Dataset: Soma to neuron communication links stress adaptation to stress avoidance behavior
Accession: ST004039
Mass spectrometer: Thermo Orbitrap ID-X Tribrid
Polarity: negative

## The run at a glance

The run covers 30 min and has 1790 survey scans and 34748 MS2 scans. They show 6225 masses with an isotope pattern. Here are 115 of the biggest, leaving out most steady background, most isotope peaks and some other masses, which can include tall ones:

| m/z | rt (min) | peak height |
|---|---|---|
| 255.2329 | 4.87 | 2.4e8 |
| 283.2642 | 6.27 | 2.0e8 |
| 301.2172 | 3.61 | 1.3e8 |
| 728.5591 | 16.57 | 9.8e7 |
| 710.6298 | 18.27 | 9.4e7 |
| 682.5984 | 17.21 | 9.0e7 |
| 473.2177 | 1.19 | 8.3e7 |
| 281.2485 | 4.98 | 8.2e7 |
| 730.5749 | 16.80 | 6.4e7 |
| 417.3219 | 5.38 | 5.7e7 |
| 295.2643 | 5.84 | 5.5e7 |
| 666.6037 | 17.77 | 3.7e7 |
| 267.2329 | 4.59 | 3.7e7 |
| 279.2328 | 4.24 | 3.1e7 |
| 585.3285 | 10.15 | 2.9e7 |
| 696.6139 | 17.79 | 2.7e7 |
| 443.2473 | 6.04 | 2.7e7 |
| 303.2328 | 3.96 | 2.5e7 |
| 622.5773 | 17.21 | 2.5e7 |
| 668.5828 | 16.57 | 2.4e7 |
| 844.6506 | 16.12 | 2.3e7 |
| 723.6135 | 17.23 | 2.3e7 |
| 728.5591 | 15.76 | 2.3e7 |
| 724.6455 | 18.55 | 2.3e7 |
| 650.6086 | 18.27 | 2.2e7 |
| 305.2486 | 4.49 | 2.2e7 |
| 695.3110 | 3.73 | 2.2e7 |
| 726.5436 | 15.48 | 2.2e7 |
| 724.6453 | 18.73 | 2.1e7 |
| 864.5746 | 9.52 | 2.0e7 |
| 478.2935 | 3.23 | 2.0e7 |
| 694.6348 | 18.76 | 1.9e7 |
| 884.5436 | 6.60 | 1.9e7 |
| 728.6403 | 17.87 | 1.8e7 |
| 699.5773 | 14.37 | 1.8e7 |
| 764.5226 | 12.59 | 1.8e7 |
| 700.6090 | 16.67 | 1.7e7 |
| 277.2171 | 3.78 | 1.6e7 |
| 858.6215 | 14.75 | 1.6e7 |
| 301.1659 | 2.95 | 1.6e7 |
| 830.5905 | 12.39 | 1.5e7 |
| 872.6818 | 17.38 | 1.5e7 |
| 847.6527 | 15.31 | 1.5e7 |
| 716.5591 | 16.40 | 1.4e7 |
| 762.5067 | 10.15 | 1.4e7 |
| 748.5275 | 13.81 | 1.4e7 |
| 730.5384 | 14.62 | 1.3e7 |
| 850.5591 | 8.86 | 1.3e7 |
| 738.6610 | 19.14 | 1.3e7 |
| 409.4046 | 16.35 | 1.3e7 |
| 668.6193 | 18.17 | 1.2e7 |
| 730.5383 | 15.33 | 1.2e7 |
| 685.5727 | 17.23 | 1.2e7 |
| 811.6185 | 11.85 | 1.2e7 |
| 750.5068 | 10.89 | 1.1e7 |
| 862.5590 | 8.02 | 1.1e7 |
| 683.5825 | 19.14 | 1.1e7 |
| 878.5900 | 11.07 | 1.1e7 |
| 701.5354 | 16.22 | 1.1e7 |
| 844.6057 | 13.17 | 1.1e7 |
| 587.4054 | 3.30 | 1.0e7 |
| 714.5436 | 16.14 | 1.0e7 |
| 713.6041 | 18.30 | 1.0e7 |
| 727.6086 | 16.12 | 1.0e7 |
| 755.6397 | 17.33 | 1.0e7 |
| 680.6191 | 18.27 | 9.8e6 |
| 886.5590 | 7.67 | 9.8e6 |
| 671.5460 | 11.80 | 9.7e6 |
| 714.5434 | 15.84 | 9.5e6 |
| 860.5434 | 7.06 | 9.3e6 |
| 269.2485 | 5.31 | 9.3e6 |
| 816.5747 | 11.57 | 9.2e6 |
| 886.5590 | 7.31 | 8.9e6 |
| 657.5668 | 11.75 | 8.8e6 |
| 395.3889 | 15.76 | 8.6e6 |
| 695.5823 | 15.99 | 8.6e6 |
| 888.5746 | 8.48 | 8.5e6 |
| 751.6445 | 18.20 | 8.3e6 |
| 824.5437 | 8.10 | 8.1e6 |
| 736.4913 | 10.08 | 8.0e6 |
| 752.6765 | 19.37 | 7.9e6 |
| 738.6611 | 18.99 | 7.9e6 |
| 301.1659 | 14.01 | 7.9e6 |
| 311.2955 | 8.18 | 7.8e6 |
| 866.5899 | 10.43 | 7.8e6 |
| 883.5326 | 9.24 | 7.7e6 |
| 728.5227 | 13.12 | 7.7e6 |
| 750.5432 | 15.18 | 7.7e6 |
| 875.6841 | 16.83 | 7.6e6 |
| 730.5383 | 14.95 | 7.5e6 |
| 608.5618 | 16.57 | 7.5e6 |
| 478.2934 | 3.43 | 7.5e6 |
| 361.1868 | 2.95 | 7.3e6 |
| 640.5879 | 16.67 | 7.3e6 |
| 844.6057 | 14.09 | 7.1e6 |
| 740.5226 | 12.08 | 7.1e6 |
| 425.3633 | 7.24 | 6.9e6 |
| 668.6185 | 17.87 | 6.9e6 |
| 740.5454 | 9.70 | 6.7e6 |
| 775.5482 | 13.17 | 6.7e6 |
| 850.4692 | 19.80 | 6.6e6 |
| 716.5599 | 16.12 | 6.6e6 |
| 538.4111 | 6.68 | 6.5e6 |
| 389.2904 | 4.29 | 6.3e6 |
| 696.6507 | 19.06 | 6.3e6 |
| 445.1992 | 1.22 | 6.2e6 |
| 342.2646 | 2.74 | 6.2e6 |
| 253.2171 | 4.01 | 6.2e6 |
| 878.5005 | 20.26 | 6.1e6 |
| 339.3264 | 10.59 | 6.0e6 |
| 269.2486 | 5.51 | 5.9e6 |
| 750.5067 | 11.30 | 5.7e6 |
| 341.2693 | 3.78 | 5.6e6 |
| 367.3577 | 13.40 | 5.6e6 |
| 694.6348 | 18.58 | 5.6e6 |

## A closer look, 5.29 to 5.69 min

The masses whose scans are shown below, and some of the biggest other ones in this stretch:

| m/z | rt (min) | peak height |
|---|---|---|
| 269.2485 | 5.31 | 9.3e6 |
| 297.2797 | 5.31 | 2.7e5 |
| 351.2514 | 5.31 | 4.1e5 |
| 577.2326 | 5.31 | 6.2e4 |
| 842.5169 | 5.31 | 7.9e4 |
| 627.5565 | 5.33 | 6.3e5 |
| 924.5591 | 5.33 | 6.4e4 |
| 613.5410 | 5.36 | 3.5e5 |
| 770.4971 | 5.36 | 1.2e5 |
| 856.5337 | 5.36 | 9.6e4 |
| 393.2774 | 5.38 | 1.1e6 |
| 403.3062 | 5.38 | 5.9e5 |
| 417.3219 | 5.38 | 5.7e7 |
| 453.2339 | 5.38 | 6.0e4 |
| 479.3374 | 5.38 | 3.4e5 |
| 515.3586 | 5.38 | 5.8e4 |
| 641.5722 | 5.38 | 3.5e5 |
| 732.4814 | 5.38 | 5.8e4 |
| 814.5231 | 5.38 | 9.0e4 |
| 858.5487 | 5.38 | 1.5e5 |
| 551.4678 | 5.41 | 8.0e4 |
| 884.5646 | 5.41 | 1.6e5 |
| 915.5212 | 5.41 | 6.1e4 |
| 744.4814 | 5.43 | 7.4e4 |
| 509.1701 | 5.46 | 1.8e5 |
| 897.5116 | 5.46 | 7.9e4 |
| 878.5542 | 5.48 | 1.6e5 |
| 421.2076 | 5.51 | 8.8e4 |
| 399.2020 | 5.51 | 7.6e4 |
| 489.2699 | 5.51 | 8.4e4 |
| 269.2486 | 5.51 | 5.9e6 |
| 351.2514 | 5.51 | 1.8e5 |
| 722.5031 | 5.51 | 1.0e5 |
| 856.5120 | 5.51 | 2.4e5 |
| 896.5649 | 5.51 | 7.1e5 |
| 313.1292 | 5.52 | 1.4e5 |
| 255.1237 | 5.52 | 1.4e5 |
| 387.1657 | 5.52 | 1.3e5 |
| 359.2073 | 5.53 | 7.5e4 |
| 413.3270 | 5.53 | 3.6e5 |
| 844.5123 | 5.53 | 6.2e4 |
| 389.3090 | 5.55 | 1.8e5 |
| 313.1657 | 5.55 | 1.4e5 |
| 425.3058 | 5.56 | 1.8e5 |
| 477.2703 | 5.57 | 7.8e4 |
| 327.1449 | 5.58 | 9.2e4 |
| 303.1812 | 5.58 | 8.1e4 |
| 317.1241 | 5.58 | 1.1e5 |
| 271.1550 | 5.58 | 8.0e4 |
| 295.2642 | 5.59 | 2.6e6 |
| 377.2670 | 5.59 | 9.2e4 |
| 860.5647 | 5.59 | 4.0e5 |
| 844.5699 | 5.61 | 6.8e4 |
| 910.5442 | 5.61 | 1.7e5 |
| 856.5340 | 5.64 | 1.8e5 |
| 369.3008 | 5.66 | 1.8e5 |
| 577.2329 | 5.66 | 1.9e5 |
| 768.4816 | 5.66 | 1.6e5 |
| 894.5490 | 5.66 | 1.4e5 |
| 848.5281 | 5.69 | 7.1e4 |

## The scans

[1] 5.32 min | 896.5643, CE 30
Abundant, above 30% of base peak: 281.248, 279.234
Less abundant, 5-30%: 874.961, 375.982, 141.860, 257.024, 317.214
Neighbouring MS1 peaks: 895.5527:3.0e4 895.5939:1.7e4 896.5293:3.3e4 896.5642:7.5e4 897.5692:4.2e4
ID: Tentative composition C48H83NO12P-. This scan alone may not settle the call.
Peaks:
  m/z 279.234 C18H31O2-
  m/z 281.248 C18H33O2-
  m/z 317.214 C23H27N-•

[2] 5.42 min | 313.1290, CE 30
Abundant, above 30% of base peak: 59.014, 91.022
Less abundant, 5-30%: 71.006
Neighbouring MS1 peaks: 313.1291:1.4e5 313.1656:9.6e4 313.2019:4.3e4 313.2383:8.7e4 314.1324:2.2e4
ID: The ion is C15H21O7-. Another ion of the same compound would help confirm this.
Peaks:
  m/z 59.014 C2H3O2-

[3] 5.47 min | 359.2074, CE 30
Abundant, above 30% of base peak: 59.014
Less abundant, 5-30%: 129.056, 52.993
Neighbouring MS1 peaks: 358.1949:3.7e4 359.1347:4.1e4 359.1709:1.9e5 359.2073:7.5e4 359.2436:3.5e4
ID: Tentative composition C18H31O7-. The spectrum may be mixed.
Peaks:
  m/z 59.014 C2H3O2-
  m/z 129.056 C6H9O3-

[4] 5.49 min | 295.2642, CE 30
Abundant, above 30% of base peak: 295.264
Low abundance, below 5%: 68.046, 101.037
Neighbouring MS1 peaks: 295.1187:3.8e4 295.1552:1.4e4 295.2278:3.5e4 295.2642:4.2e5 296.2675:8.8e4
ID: Tentative composition C19H35O2-. This scan alone may not settle the call.

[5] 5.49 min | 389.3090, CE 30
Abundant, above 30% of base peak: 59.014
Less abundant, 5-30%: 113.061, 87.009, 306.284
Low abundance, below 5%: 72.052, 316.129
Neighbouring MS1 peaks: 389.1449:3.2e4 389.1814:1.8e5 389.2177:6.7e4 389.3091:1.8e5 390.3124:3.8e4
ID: Formula candidates: C22H45O3S- 0.57. If right, neutral C22H46O3S, [M-H]-. Under C22H45O3S-: peaks explained: 113.061 C6H9O2-, 87.009 C3H3O3-, 59.014 C2H3O2-. The spectrum may be mixed.

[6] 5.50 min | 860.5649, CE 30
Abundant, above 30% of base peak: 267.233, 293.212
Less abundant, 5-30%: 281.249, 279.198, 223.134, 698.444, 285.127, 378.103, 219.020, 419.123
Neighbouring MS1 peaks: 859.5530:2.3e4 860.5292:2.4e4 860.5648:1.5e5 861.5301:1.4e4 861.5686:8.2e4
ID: A weak lead: PC 36:3;O2, C44H82NO10P, [M+HCOO]-.
Peaks:
  m/z 223.134 C13H19O3-
  m/z 267.233 C17H31O2-
  m/z 279.198 C20H25N-•
  m/z 281.249 C18H33O2-
  m/z 285.127 C14H22O4P-
  m/z 293.212 C18H29O3-

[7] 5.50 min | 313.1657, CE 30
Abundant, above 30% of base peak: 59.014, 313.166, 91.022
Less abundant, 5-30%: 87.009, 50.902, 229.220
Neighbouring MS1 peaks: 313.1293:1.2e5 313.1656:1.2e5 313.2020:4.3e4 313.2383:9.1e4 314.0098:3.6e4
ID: Tentative composition C16H25O6-. This scan alone may not settle the call. The spectrum may be mixed.
Peaks:
  m/z 59.014 C2H3O2-
  m/z 87.009 C3H3O3-
  m/z 313.166 C16H25O6- (precursor)

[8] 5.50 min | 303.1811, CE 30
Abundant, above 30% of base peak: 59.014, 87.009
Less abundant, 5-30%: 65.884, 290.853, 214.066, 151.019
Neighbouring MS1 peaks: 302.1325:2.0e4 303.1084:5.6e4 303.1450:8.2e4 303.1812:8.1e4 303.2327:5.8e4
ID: Tentative composition C15H27O6-. The spectrum may be mixed.
Peaks:
  m/z 59.014 C2H3O2-
  m/z 87.009 C3H3O3-

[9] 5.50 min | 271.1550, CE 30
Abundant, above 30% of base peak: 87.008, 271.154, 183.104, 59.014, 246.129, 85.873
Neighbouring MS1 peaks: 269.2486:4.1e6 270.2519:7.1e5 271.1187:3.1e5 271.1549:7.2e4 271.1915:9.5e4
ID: Tentative composition C14H23O5-. This scan alone may not settle the call. The spectrum may be mixed.

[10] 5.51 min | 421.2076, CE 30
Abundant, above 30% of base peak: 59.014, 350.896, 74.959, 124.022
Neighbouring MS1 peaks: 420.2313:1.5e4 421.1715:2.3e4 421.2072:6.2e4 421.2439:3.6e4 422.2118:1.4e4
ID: Tentative composition C19H33O10-. This scan alone may not settle the call. Some main peaks are unassigned, so the spectrum may be mixed.

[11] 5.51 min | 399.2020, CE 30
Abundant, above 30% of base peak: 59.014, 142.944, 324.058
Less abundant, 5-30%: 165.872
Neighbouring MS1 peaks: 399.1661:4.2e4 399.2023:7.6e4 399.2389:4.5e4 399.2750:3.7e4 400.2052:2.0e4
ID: Tentative composition C20H31O8-. The spectrum may be mixed.
Peaks:
  m/z 59.014 C2H3O2-

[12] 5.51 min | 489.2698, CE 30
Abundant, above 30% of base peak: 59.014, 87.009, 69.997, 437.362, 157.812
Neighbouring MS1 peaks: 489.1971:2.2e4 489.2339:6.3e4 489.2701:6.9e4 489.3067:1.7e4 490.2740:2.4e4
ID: Tentative composition C24H41O10-. This scan alone may not settle the call. The spectrum may be mixed.
Peaks:
  m/z 59.014 C2H3O2-
  m/z 87.009 C3H3O3-

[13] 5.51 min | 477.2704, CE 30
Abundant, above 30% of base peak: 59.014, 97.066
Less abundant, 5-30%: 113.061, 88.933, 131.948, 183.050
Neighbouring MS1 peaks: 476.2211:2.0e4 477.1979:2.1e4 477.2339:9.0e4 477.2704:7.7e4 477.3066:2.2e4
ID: Tentative composition C23H41O10-. This scan alone may not settle the call. The spectrum may be mixed.
Peaks:
  m/z 59.014 C2H3O2-
  m/z 97.066 C6H9O-
  m/z 113.061 C6H9O2-

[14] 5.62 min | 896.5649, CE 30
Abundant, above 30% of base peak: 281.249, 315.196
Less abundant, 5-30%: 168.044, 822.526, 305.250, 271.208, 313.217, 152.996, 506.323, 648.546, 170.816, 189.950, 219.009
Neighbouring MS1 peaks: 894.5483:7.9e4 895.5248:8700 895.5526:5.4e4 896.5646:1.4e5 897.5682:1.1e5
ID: Appears at about the same time as scan 6, and together they fit one molecule, C44H82NO10P, as [M+HCOO]- there and [M-H+CH3COONa]- here. From this scan alone: Ion C48H83NO12P-, likely [M+CH3COO]- of C46H80NO10P; structure open.
Peaks:
  m/z 152.996 C3H6O5P-
  m/z 168.044 C4H11NO4P-
  m/z 271.208 C19H27O-
  m/z 281.249 C18H33O2-
  m/z 313.217 C21H29O2-
  m/z 315.196 C20H27O3-
Chance of each structure for C46H80NO10P [M+CH3COO]-:
  CCCCCCCCC=CCCCCCCCC(=O)OCC(COP(=O)([O-])OCC[N+](C)(C)C)OC(=O)CCCC=CCC1C=CC(=O)C1C=CC(O)CCCCC, p=0.14
  CCCCCCC=CCCCCCCCCCC(=O)OC(COC(=O)CCCC=CCC1C=CC(=O)C1C=CC(O)CCCCC)COP(=O)([O-])OCC[N+](C)(C)C, p=0.07
  not listed, p=0.79

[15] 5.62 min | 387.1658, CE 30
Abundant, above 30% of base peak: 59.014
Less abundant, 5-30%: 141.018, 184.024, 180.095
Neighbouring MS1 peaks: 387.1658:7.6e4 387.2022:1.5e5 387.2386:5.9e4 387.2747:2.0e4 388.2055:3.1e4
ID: The ion is C18H27O9-. This scan alone may not settle the call. The spectrum may be mixed.
Peaks:
  m/z 59.014 C2H3O2-
  m/z 180.095 C14H12-•

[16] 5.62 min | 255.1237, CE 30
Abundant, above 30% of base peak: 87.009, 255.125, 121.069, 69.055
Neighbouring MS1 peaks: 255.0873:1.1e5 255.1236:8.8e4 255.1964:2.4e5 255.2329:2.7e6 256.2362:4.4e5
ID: The ion is C13H19O5-. This scan alone may not settle the call. The spectrum may be mixed.
Peaks:
  m/z 87.009 C3H3O3-
  m/z 255.125 C13H19O5- (precursor)

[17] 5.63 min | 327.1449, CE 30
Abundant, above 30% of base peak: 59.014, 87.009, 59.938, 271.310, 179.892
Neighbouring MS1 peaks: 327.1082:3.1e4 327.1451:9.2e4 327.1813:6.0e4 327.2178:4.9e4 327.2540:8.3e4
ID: Tentative composition C16H23O7-. This scan alone may not settle the call. The spectrum may be mixed.
Peaks:
  m/z 59.014 C2H3O2-
  m/z 87.009 C3H3O3-

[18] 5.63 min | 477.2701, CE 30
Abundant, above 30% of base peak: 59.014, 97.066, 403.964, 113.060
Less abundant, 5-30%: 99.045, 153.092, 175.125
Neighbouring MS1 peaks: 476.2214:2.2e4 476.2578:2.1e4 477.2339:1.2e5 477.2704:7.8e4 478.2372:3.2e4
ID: Tentative composition C23H41O10-. Another ion of the same compound would help confirm this. The spectrum may be mixed.
Peaks:
  m/z 59.014 C2H3O2-
  m/z 97.066 C6H9O-
  m/z 99.045 C5H7O2-
  m/z 113.060 C6H9O2-
  m/z 153.092 C9H13O2-

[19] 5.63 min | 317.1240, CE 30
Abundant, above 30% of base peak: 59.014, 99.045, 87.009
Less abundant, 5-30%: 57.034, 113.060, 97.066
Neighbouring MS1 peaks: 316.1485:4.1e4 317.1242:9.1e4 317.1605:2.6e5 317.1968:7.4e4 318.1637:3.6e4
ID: Tentative composition C14H21O8-. The spectrum may be mixed.
Peaks:
  m/z 57.034 C3H5O-
  m/z 59.014 C2H3O2-
  m/z 87.009 C3H3O3-
  m/z 97.066 C6H9O-
  m/z 99.045 C5H7O2-
  m/z 113.060 C6H9O2-

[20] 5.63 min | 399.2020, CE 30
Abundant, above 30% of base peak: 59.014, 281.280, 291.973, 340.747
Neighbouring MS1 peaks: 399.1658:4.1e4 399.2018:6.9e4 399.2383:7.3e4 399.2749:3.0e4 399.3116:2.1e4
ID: Tentative composition C20H31O8-. The spectrum may be mixed.

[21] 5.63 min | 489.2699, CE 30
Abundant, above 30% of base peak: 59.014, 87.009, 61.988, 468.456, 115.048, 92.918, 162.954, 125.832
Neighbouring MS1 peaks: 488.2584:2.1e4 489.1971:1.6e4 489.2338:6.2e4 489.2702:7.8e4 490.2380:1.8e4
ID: Tentative composition C24H41O10-. Another ion of the same compound would help confirm this. Some main peaks are unassigned, so the spectrum may be mixed. The spectrum may be mixed.

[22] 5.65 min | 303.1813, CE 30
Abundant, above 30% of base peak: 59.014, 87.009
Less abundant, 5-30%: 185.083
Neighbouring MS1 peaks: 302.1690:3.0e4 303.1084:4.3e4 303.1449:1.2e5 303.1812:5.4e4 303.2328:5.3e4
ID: Tentative composition C15H27O6-. The spectrum may be mixed.
Peaks:
  m/z 59.014 C2H3O2-
  m/z 87.009 C3H3O3-
  m/z 185.083 C9H13O4-

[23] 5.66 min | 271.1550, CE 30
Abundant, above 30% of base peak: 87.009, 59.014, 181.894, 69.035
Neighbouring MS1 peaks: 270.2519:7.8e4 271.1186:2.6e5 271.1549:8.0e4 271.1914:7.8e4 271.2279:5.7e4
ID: Tentative composition C14H23O5-. The spectrum may be mixed.
Peaks:
  m/z 59.014 C2H3O2-
  m/z 69.035 C4H5O-
  m/z 87.009 C3H3O3-

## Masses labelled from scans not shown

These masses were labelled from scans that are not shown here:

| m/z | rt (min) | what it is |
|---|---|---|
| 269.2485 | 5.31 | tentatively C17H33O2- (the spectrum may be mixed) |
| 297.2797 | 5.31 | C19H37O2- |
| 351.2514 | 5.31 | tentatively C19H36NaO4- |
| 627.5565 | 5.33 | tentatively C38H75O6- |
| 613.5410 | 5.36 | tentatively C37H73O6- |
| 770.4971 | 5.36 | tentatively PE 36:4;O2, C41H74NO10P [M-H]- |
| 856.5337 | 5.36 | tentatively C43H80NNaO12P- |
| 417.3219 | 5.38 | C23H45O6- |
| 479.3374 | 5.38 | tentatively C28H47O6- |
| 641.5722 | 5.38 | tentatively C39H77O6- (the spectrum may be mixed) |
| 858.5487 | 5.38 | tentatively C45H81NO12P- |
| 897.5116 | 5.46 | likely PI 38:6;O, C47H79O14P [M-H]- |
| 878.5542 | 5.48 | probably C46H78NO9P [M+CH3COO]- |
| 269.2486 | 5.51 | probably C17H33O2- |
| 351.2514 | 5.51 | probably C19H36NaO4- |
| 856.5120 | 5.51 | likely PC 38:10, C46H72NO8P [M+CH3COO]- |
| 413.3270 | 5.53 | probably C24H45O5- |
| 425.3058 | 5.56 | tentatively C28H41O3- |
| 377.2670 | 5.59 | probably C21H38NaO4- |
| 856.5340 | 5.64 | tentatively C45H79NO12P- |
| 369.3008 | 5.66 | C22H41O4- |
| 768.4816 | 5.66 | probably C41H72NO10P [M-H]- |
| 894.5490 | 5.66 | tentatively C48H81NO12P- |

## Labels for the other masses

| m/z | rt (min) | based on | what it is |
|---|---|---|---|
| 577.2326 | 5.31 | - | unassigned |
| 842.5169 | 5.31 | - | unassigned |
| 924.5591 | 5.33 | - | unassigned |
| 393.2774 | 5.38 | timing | probably [M+Cl]- of the molecule that gives 417.3219 (C21H42O4) |
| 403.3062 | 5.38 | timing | probably [M+HCOO]- of the molecule that gives 417.3219 (C21H42O4) |
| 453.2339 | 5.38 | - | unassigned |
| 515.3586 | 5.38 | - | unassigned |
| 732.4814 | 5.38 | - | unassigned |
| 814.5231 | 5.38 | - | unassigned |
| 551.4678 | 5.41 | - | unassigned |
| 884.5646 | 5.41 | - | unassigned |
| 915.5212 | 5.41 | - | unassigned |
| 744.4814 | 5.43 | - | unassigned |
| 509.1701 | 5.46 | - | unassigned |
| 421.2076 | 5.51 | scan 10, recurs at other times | tentatively C19H33O10- (the spectrum may be mixed) (perhaps background, or a peak's tail) |
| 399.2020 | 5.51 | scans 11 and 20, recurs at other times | tentatively C20H31O8- (the spectrum may be mixed) (perhaps background, or a peak's tail) |
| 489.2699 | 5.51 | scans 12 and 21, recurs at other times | tentatively C24H41O10- (the spectrum may be mixed) (perhaps background, or a peak's tail) |
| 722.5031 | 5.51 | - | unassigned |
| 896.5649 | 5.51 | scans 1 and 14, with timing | probably C46H80NO10P [M+CH3COO]-, though it may just be [M-H+CH3COONa]- of the molecule that gives 860.5647 (tentatively PC 36:3;O2) |
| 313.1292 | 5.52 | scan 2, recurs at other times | probably C15H21O7- (perhaps background, or a peak's tail) |
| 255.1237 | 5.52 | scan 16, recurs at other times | probably C13H19O5- (the spectrum may be mixed) (perhaps background, or a peak's tail) |
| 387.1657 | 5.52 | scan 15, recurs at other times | probably C18H27O9- (the spectrum may be mixed) (perhaps background, or a peak's tail) |
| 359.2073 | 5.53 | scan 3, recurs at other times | tentatively C18H31O7- (the spectrum may be mixed) (perhaps background, or a peak's tail) |
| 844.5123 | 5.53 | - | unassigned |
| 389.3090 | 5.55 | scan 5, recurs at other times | unassigned (perhaps background, or a peak's tail) |
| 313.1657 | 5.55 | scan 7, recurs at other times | tentatively C16H25O6- (the spectrum may be mixed) (perhaps background, or a peak's tail) |
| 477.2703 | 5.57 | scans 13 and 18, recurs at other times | tentatively C23H41O10- (the spectrum may be mixed) (perhaps background, or a peak's tail) |
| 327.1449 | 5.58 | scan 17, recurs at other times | tentatively C16H23O7- (the spectrum may be mixed) (perhaps background, or a peak's tail) |
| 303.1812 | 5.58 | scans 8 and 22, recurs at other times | tentatively C15H27O6- (the spectrum may be mixed) (perhaps background, or a peak's tail) |
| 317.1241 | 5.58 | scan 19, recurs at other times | tentatively C14H21O8- (the spectrum may be mixed) (perhaps background, or a peak's tail) |
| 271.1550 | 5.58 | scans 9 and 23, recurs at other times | tentatively C14H23O5- (the spectrum may be mixed) (perhaps background, or a peak's tail) |
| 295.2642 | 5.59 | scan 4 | tentatively C19H35O2- |
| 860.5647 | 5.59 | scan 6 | tentatively PC 36:3;O2, C44H82NO10P [M+HCOO]- |
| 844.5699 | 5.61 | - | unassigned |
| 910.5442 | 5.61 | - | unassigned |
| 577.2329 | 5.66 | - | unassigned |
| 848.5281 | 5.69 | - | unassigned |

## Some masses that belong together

- At 5.38 min, 3 masses probably come from one molecule, C21H42O4: 417.3219 [M+CH3COO]-, 403.3062 [M+HCOO]- and 393.2774 [M+Cl]-.